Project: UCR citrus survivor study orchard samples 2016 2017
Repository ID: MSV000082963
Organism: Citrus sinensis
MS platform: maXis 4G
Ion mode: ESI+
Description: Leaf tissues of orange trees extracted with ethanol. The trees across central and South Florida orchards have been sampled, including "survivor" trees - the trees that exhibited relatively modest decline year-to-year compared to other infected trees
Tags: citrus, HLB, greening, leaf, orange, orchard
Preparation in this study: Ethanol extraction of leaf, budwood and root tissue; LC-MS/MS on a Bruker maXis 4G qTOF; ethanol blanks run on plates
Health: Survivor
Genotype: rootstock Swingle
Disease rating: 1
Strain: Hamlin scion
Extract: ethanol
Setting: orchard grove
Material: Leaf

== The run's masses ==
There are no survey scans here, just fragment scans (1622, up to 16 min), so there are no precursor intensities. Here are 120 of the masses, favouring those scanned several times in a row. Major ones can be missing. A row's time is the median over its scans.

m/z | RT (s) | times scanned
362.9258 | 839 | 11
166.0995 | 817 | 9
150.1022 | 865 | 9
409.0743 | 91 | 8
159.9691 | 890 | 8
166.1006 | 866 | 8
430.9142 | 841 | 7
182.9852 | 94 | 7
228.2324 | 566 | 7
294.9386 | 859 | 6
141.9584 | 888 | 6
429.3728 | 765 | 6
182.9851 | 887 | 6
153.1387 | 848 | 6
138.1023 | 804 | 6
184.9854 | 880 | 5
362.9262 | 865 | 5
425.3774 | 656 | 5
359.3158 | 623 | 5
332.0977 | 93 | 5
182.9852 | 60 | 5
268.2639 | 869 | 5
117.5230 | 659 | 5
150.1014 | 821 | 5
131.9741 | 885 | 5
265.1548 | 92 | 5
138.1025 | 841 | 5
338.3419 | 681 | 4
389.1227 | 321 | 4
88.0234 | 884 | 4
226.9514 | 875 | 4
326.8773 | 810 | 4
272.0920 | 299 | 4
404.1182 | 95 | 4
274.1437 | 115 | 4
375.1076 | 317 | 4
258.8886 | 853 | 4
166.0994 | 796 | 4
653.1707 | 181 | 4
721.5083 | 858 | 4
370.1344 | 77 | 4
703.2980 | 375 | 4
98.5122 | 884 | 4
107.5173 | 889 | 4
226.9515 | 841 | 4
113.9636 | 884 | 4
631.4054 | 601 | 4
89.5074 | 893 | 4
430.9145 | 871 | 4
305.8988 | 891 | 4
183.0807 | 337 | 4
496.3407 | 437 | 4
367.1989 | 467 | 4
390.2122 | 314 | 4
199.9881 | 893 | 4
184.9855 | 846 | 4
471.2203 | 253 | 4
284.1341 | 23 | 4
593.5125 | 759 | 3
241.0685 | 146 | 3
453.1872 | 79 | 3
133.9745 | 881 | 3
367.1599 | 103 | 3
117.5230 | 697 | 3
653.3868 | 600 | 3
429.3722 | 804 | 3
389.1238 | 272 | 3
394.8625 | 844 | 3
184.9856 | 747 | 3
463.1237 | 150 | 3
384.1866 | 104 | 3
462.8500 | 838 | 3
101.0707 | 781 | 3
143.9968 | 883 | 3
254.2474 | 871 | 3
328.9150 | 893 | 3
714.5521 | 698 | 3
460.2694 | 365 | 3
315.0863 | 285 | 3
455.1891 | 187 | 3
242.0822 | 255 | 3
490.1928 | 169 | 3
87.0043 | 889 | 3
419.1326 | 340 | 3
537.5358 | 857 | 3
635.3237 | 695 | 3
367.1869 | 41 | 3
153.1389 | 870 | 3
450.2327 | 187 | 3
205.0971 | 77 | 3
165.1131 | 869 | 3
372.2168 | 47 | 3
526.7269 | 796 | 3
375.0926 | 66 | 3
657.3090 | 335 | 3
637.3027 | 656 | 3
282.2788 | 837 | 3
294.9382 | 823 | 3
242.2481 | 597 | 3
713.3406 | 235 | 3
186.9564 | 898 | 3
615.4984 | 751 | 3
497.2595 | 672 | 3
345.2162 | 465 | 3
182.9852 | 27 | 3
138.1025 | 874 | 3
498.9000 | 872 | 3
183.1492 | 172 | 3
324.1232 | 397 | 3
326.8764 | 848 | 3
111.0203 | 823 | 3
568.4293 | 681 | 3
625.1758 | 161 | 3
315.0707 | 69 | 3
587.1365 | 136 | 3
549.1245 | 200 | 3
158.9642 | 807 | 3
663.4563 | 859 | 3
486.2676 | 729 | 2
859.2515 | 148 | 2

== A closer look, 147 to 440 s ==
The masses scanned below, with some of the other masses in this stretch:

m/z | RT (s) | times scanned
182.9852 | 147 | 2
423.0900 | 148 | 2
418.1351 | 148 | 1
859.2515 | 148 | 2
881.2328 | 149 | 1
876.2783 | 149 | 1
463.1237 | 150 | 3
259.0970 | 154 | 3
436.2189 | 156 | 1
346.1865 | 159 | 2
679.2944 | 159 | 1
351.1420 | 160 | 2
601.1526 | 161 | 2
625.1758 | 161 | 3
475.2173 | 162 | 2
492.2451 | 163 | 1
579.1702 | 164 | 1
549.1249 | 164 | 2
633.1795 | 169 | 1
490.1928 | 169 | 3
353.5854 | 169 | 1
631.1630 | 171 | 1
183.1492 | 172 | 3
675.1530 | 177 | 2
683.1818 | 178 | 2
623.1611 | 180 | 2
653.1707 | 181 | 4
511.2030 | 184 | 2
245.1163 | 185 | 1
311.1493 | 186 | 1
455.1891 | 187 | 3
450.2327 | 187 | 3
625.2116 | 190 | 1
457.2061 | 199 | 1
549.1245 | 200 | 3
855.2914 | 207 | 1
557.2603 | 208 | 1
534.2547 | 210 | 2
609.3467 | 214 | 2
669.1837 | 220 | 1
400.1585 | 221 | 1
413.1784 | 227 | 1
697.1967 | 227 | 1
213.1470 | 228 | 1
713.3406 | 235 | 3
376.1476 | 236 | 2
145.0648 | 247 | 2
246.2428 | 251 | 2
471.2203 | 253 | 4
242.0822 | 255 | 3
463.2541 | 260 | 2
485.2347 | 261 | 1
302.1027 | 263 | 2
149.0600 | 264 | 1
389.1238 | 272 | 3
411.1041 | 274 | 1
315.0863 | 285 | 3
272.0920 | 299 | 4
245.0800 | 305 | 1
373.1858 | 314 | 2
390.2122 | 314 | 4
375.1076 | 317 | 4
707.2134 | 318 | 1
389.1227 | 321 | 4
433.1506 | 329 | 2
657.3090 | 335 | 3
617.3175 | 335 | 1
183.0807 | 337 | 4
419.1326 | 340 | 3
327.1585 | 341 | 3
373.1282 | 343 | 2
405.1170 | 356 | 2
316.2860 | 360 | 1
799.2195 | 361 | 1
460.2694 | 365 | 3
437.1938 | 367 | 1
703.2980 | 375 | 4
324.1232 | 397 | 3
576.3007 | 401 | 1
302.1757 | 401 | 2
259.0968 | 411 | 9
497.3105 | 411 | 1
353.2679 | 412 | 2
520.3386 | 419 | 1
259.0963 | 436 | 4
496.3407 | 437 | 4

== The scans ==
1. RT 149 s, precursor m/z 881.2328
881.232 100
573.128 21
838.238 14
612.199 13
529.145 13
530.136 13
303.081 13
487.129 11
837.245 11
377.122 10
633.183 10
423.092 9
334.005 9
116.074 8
Tentative composition C37H46NaO23+. This scan alone may not settle the call. (p = 0.77).
Assigned peaks:
  m/z 529.145 C28H26NaO9+
  m/z 837.245 C36H46NaO21+ loss of CO2
  m/z 881.232 C37H46NaO23+ precursor

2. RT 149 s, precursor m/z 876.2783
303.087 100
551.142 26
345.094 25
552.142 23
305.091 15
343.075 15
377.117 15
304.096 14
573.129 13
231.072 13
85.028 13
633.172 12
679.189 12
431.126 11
Tentative composition C37H50NO23+. (p = 0.58).
Assigned peaks:
  m/z 85.028 C4H5O2+
  m/z 231.072 C6H15O9+
  m/z 303.087 C16H15O6+
  m/z 304.096 C19H14NO3+
  m/z 377.117 C26H17O3+
  m/z 431.126 C29H19O4+
  m/z 552.142 C17H30NO19+
  m/z 573.129 C20H29O19+
  m/z 633.172 C19H37O23+

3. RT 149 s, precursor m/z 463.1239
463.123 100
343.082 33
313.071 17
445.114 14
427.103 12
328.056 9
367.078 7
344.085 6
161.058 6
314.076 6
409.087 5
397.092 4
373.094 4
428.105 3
C22H22O11, [M+H]+: Scoparin or an isomer (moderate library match). COc1cc(-c2cc(=O)c3c(O)cc(O)c(C4OC(CO)C(O)C(O)C4O)c3o2)ccc1O The spectrum does not separate it from Isoscoparin (COc1cc(-c2cc(=O)c3c(O)c(C4OC(CO)C(O)C(O)C4O)c(O)cc3o2)ccc1O). Belongs to Flavonoids.
Assigned peaks:
  m/z 313.071 C17H13O6+ loss of C5H10O5
  m/z 343.082 C18H15O7+ loss of C4H8O4
  m/z 367.078 C20H15O7+
  m/z 373.094 C19H17O8+ loss of C3H6O3
  m/z 397.092 C21H17O8+
  m/z 427.103 C22H19O9+ loss of 2 H2O
  m/z 445.114 C22H21O10+ loss of H2O
  m/z 463.123 C22H23O11+ precursor

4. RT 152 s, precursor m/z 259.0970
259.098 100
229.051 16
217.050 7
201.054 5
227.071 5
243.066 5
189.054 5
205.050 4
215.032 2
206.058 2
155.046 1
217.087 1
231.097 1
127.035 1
Ion formula C15H15O4+; adduct and structure open. (p = 1.00).
Assigned peaks:
  m/z 189.054 C11H9O3+ loss of C4H6O
  m/z 201.054 C12H9O3+ loss of C3H6O
  m/z 205.050 C11H9O4+ loss of C4H6
  m/z 215.032 C12H7O4+ loss of C3H8
  m/z 217.050 C12H9O4+ loss of C3H6
  m/z 217.087 C13H13O3+ loss of C2H2O
  m/z 227.071 C14H11O3+ loss of CH4O
  m/z 229.051 C13H9O4+ loss of C2H6
  m/z 243.066 C14H11O4+ loss of CH4
  m/z 259.098 C15H15O4+ precursor

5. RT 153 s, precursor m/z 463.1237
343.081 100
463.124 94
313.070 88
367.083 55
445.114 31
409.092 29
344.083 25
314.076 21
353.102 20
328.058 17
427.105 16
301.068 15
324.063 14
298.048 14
Ion formula C22H23O11+; adduct and structure open. (p = 1.00). Likely class: Flavonoids.
Assigned peaks:
  m/z 301.068 C16H13O6+ loss of C6H10O5
  m/z 313.070 C17H13O6+ loss of C5H10O5
  m/z 343.081 C18H15O7+ loss of C4H8O4
  m/z 353.102 C20H17O6+ loss of C2H6O5
  m/z 367.083 C20H15O7+
  m/z 409.092 C22H17O8+ loss of 3 H2O
  m/z 427.105 C22H19O9+ loss of 2 H2O
  m/z 445.114 C22H21O10+ loss of H2O
  m/z 463.124 C22H23O11+ precursor

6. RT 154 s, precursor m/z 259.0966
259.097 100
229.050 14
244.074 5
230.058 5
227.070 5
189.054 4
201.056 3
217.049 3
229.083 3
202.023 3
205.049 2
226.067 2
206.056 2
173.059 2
Ion formula C15H15O4+; adduct and structure open. (p = 1.00).
Assigned peaks:
  m/z 173.059 C11H9O2+ loss of C4H6O2
  m/z 189.054 C11H9O3+ loss of C4H6O
  m/z 201.056 C12H9O3+ loss of C3H6O
  m/z 205.049 C11H9O4+ loss of C4H6
  m/z 217.049 C12H9O4+ loss of C3H6
  m/z 227.070 C14H11O3+ loss of CH4O
  m/z 229.050 C13H9O4+ loss of C2H6
  m/z 259.097 C15H15O4+ precursor

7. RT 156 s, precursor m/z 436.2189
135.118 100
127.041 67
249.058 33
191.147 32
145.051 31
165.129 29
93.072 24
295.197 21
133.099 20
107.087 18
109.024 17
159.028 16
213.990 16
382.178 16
Tentative composition C19H34NO10+. (p = 0.60).
Assigned peaks:
  m/z 107.087 C8H11+
  m/z 135.118 C10H15+
  m/z 159.028 C6H7O5+
  m/z 249.058 C9H13O8+ loss of C10H21NO2

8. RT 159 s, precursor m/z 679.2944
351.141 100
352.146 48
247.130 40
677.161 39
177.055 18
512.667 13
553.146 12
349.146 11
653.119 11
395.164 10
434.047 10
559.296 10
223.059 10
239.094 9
Tentative composition C32H48NaO14+. (p = 0.60).
Assigned peaks:
  m/z 177.055 C10H9O3+
  m/z 247.130 C13H20NaO3+
  m/z 395.164 C18H28NaO8+

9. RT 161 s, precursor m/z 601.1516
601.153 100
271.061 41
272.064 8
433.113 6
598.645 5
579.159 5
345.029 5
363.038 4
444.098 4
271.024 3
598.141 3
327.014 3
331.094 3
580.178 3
Tentative composition C27H30NaO14+. (p = 0.83).
Assigned peaks:
  m/z 271.061 C15H11O5+
  m/z 601.153 C27H30NaO14+ precursor

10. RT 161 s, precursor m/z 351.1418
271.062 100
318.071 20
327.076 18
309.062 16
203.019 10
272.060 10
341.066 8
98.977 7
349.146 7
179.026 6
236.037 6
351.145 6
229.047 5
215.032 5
Tentative composition C16H24NaO7+. This scan alone may not settle the call. Much of the strong signal is not assigned to this ion.

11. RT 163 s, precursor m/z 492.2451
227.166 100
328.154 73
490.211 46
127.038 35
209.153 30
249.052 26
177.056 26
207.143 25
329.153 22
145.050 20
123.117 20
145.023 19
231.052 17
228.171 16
Tentative composition C22H38NO11+. This scan alone may not settle the call. (p = 0.85).
Assigned peaks:
  m/z 123.117 C9H15+
  m/z 127.038 C6H7O3+
  m/z 145.050 C6H9O4+
  m/z 177.056 C10H9O3+
  m/z 209.153 C13H21O2+
  m/z 249.052 C16H9O3+
  m/z 328.154 C19H22NO4+

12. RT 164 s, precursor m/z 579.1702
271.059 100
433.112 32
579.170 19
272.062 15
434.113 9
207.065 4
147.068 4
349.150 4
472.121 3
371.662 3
Tentatively Isorhoifolin, CC1OC(OCC2OC(Oc3cc(O)c4c(=O)cc(-c5ccc(O)cc5)oc4c3)C(O)C(O)C2O)C(O)C(O)C1O or a related isomer (C27H30O14, [M+H]+). (p = 0.64).
Assigned peaks:
  m/z 207.065 C11H11O4+
  m/z 271.059 C15H11O5+
  m/z 433.112 C21H21O10+ loss of C6H10O4
  m/z 579.170 C27H31O14+ precursor

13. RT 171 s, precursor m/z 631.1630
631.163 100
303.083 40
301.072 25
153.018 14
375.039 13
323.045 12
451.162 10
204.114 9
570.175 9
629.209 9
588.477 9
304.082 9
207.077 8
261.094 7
Tentative composition C28H32NaO15+. (p = 0.80).
Assigned peaks:
  m/z 153.018 C7H5O4+
  m/z 207.077 C13H12NaO+
  m/z 261.094 C9H18NaO7+
  m/z 301.072 C16H13O6+
  m/z 451.162 C22H27O10+ loss of C6H5NaO5
  m/z 631.163 C28H32NaO15+ precursor

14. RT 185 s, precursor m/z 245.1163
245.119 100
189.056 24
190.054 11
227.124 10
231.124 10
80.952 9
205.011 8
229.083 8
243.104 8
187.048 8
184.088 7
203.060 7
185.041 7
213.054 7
Tentatively Osthole, COc1ccc2ccc(=O)oc2c1CC=C(C)C or a related isomer (C15H16O3, [M+H]+).

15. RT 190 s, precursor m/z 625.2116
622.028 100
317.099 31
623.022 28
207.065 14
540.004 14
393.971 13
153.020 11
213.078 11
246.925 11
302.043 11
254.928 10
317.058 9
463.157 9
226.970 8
Tentative composition C29H37O15+. Much of the strong signal is not assigned to this ion.

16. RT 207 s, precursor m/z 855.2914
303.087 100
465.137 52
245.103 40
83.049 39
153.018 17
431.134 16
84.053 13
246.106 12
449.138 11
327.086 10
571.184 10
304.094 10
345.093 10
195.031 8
Tentative composition C39H51O21+. (p = 0.58).
Assigned peaks:
  m/z 83.049 C5H7O+
  m/z 153.018 C7H5O4+
  m/z 245.103 C11H17O6+
  m/z 303.087 C16H15O6+
  m/z 327.086 C18H15O6+
  m/z 345.093 C25H13O2+
  m/z 431.134 C22H23O9+
  m/z 449.138 C29H21O5+
  m/z 465.137 C22H25O11+

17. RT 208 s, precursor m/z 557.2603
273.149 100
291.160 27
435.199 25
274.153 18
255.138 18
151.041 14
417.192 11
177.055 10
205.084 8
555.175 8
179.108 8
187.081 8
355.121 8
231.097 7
C27H41O12+; most likely C27H40O12 as [M+H]+. No structure assigned. (p = 0.87).
Assigned peaks:
  m/z 177.055 C10H9O3+
  m/z 179.108 C11H15O2+
  m/z 205.084 C12H13O3+
  m/z 255.138 C17H19O2+
  m/z 273.149 C17H21O3+
  m/z 291.160 C17H23O4+
  m/z 355.121 C13H23O11+
  m/z 417.192 C16H33O12+ loss of C11H8
  m/z 435.199 C23H31O8+ loss of C4H10O4

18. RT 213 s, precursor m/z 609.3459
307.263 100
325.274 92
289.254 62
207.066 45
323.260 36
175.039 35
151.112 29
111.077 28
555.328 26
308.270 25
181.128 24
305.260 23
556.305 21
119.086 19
Small ions: 119.086 C9H11+. No confident formula. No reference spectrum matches.

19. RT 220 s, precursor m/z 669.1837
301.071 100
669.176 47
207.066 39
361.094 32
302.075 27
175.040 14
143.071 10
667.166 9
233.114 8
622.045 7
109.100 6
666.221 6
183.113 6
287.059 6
C33H33O15+; most likely C33H32O15 as [M+H]+. No structure assigned. (p = 0.84). Likely class: Flavonoids. This scan alone may not settle the call.
Possible structures for C33H32O15 [M+H]+ (probability):
  COc1cc(-c2cc(=O)c3c(O)cc(OC4OC(COC(=O)C=Cc5cc(OC)c(O)c(OC)c5)C(O)C(O)C4O)cc3o2)ccc1O (in silico) (12%)
  COc1cc(C=CC(=O)OCC2OC(Oc3cc4oc(-c5ccc(O)cc5)cc(=O)c4c(O)c3OC)C(O)C(O)C2O)cc(OC)c1O (6%)
  something else (82%)
Assigned peaks:
  m/z 109.100 C8H13+
  m/z 143.071 C7H11O3+
  m/z 207.066 C11H11O4+
  m/z 287.059 C8H15O11+
  m/z 301.071 C16H13O6+
  m/z 361.094 C18H17O8+
  m/z 669.176 C33H33O15+ precursor

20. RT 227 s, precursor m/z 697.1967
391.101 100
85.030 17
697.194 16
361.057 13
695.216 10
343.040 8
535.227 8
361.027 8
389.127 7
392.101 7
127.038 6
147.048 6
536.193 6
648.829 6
Tentative composition C31H37O18+. (p = 0.60).
Possible structures for C31H36O18 [M+H]+ (probability):
  COc1cc(-c2oc3c(OC)c(O)c(OC)c(OC)c3c(=O)c2OC2OC(COC(=O)CC(C)(O)CC(=O)O)C(O)C(O)C2O)ccc1O (20%)
  something else (80%)
Assigned peaks:
  m/z 127.038 C6H7O3+
  m/z 361.057 C17H13O9+
  m/z 389.127 C13H25O13+
  m/z 391.101 C19H19O9+
  m/z 697.194 C31H37O18+ precursor

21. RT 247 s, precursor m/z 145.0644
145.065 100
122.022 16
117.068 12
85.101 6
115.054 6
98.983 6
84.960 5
Tentative composition C10H9O+.

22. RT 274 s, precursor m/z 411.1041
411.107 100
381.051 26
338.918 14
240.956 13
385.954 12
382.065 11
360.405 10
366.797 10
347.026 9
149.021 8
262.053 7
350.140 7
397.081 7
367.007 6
Tentative composition C20H20NaO8+. This scan alone may not settle the call.

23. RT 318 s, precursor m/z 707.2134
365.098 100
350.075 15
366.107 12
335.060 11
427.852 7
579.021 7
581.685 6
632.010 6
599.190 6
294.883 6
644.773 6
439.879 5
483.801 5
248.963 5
Tentative composition C38H36NaO12+. This ion alone may not settle the call. (p = 0.67)

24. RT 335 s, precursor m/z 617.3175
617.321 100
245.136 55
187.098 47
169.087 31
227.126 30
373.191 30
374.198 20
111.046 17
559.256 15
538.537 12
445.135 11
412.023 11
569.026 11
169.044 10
Tentative formulas, best first: C31H45N4O9+ 0.11. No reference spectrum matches.

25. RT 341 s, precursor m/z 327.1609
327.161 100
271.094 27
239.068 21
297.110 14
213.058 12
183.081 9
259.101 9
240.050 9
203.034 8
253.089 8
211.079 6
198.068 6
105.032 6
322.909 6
Tentative composition C20H23O4+. This scan alone may not settle the call.

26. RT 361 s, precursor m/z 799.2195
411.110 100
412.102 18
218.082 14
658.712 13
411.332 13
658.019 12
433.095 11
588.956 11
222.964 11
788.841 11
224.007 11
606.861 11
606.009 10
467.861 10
Tentative composition C40H40NaO16+. (p = 0.55)

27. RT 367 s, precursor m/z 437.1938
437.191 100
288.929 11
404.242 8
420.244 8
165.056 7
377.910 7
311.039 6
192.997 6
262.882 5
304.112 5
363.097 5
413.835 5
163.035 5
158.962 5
Tentative composition C24H30NaO6+. This ion alone may not settle the call.

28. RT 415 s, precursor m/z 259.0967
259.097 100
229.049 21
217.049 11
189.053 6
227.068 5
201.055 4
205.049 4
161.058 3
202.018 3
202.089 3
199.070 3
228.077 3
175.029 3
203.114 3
Ion formula C15H15O4+; adduct and structure open. (p = 1.00).
Assigned peaks:
  m/z 161.058 C10H9O2+ loss of C5H6O2
  m/z 189.053 C11H9O3+ loss of C4H6O
  m/z 201.055 C12H9O3+ loss of C3H6O
  m/z 205.049 C11H9O4+ loss of C4H6
  m/z 217.049 C12H9O4+ loss of C3H6
  m/z 227.068 C14H11O3+ loss of CH4O
  m/z 229.049 C13H9O4+ loss of C2H6
  m/z 259.097 C15H15O4+ precursor

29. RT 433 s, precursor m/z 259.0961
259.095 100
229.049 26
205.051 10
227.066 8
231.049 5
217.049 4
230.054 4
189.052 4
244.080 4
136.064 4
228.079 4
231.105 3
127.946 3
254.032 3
Ion formula C15H15O4+; adduct and structure open. (p = 0.93).
Assigned peaks:
  m/z 205.051 C11H9O4+ loss of C4H6
  m/z 217.049 C12H9O4+ loss of C3H6
  m/z 229.049 C13H9O4+ loss of C2H6
  m/z 259.095 C15H15O4+ precursor

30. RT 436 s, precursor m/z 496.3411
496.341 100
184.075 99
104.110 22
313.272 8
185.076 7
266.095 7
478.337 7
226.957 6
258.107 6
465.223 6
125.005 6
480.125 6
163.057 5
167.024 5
Ion formula C24H51NO7P+; adduct and structure open. (p = 0.98). Likely class: Glycerophospholipids.
Assigned peaks:
  m/z 313.272 C19H37O3+ loss of C5H14NO4P
  m/z 496.341 C24H51NO7P+ precursor

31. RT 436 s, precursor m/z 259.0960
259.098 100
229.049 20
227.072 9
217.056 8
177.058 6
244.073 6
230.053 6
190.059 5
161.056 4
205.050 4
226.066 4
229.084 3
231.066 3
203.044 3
Ion formula C15H15O4+; adduct and structure open. (p = 0.98).
Possible structures for C15H14O4 [M+H]+ (probability):
  5-Methoxyseselin, COc1cc2c(c3oc(=O)ccc13)C=CC(C)(C)O2 (10%)
  Luvangetin, COc1c2c(cc3ccc(=O)oc13)C=CC(C)(C)O2 (3%)
  9-methoxy-2-propan-2-ylfuro[3,2-g]chromen-7-one, COc1c2oc(C(C)C)cc2cc2ccc(=O)oc12 (3%)
  something else (84%)
Assigned peaks:
  m/z 205.050 C11H9O4+ loss of C4H6
  m/z 227.072 C14H11O3+ loss of CH4O
  m/z 229.049 C13H9O4+ loss of C2H6
  m/z 229.084 C14H13O3+ loss of CH2O
  m/z 231.066 C13H11O4+ loss of C2H4
  m/z 259.098 C15H15O4+ precursor

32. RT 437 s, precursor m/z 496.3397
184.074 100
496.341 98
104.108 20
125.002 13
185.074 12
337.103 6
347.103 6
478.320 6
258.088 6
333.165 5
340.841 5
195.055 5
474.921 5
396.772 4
LPC 16:0, C24H50NO7P, [M+H]+; lysophosphatidylcholine by its class-specific fragments. Branching and the place of the chain on the backbone are not determined.
Assigned peaks:
  m/z 104.108 C5H14NO+
  m/z 258.088 C11H17NO4P+
  m/z 496.341 C24H51NO7P+ precursor

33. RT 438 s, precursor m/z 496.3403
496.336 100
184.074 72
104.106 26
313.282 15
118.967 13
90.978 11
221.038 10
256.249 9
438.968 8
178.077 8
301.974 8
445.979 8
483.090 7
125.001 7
Level 3: LPC 16:0 | C24H50NO7P | [M+H]+. Branching and the place of the chain on the backbone are not determined.
Assigned peaks:
  m/z 104.106 C5H14NO+
  m/z 184.074 C5H15NO4P+
  m/z 496.336 C24H51NO7P+ precursor

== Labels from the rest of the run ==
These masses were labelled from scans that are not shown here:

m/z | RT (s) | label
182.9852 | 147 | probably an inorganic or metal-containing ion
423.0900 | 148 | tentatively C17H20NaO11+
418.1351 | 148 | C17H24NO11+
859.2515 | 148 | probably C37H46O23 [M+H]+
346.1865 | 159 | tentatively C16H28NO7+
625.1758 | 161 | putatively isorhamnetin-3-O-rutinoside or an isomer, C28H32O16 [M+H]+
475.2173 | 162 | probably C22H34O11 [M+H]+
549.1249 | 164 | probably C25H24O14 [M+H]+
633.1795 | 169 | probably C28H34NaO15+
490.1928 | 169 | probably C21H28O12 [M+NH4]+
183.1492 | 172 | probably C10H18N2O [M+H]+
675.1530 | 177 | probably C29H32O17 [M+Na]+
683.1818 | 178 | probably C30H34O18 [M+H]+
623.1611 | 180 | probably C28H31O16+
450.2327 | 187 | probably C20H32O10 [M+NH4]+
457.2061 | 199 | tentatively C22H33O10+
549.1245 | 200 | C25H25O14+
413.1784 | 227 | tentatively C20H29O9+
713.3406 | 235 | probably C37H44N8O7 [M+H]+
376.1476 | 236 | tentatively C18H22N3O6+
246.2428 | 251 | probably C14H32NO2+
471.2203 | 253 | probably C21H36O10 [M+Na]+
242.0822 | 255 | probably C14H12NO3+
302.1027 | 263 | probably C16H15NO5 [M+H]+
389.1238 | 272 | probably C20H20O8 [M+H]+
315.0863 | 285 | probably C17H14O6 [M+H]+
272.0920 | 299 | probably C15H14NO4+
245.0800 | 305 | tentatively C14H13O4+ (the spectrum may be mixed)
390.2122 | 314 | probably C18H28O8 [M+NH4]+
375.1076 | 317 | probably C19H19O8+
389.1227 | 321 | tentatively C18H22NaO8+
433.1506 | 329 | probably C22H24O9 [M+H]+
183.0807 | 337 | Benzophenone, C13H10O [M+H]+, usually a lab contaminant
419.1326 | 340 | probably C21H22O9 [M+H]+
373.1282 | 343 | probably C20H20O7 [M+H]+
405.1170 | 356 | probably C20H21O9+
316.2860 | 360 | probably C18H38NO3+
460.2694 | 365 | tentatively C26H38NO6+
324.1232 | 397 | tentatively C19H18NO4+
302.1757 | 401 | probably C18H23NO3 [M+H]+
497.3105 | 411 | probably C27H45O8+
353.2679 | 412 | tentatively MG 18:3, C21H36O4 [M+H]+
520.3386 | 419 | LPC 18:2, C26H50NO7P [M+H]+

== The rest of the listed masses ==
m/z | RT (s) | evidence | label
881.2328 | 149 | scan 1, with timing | probably [M+Na]+ of the molecule that gives 859.2515 (C37H46O23)
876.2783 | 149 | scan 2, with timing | probably [M+NH4]+ of the molecule that gives 859.2515 (C37H46O23)
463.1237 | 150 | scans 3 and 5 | tentatively Scoparin or an isomer, C22H22O11 [M+H]+
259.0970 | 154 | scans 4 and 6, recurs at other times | C15H15O4+ (perhaps background, or a peak's tail)
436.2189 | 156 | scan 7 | tentatively C19H34NO10+
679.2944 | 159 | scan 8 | tentatively C32H48NaO14+
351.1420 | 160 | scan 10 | tentatively C16H24NaO7+ (the spectrum may be mixed)
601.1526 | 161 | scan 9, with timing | probably [M+Na]+ of the molecule that gives 579.1702 (tentatively Isorhoifolin or an isomer)
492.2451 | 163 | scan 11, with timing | probably [M+NH4]+ of the molecule that gives 475.2173 (C22H34O11)
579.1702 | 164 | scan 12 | tentatively Isorhoifolin or an isomer, C27H30O14 [M+H]+
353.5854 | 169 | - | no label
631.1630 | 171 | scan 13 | tentatively C28H32NaO15+
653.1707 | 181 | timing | probably [M+H]+ of the molecule that gives 675.1530 (C29H32O17)
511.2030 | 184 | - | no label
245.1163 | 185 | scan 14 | tentatively Osthole or an isomer, C15H16O3 [M+H]+
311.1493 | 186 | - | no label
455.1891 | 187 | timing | probably [M+Na]+ of the molecule that gives 450.2327 (C20H32O10)
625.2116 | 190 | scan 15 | tentatively C29H37O15+ (the spectrum may be mixed)
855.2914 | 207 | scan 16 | tentatively C39H51O21+
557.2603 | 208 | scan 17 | probably C27H40O12 [M+H]+
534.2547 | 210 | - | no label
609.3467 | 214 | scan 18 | no label
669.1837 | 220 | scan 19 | probably C33H32O15 [M+H]+
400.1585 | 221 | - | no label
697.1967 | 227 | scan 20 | tentatively C31H37O18+
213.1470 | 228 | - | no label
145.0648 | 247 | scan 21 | tentatively C10H9O+
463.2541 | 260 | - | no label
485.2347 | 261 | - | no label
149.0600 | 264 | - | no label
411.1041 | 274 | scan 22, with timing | probably [M+Na]+ of the molecule that gives 389.1238 (C20H20O8)
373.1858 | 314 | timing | probably [M+H]+ of the molecule that gives 390.2122 (C18H28O8)
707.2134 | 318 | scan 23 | tentatively C38H36NaO12+
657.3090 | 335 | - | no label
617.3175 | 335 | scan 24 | no label
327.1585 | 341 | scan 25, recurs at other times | tentatively C20H23O4+ (perhaps background, or a peak's tail)
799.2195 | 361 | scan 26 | tentatively C40H40NaO16+
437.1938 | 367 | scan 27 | tentatively C24H30NaO6+
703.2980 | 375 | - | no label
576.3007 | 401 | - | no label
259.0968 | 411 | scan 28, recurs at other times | C15H15O4+ (perhaps background, or a peak's tail)
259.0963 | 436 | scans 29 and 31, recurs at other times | C15H15O4+ (perhaps background, or a peak's tail)
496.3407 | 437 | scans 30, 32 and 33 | LPC 16:0, C24H50NO7P [M+H]+

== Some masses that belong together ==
- At 148 s, 3 masses probably come from one molecule, C37H46O23: 859.2515 [M+H]+, 881.2328 [M+Na]+ and 876.2783 [M+NH4]+.
- At 162 s, 2 masses probably come from one molecule, C22H34O11: 475.2173 [M+H]+ and 492.2451 [M+NH4]+.
- At 164 s, 2 masses probably come from one molecule, tentatively Isorhoifolin or an isomer (C27H30O14): 579.1702 [M+H]+ and 601.1526 [M+Na]+.
- At 177 s, 2 masses probably come from one molecule, C29H32O17: 675.1530 [M+Na]+ and 653.1707 [M+H]+.
- At 187 s, 2 masses probably come from one molecule, C20H32O10: 450.2327 [M+NH4]+ and 455.1891 [M+Na]+.
- At 272 s, 2 masses probably come from one molecule, C20H20O8: 389.1238 [M+H]+ and 411.1041 [M+Na]+.
- At 314 s, 2 masses probably come from one molecule, C18H28O8: 390.2122 [M+NH4]+ and 373.1858 [M+H]+.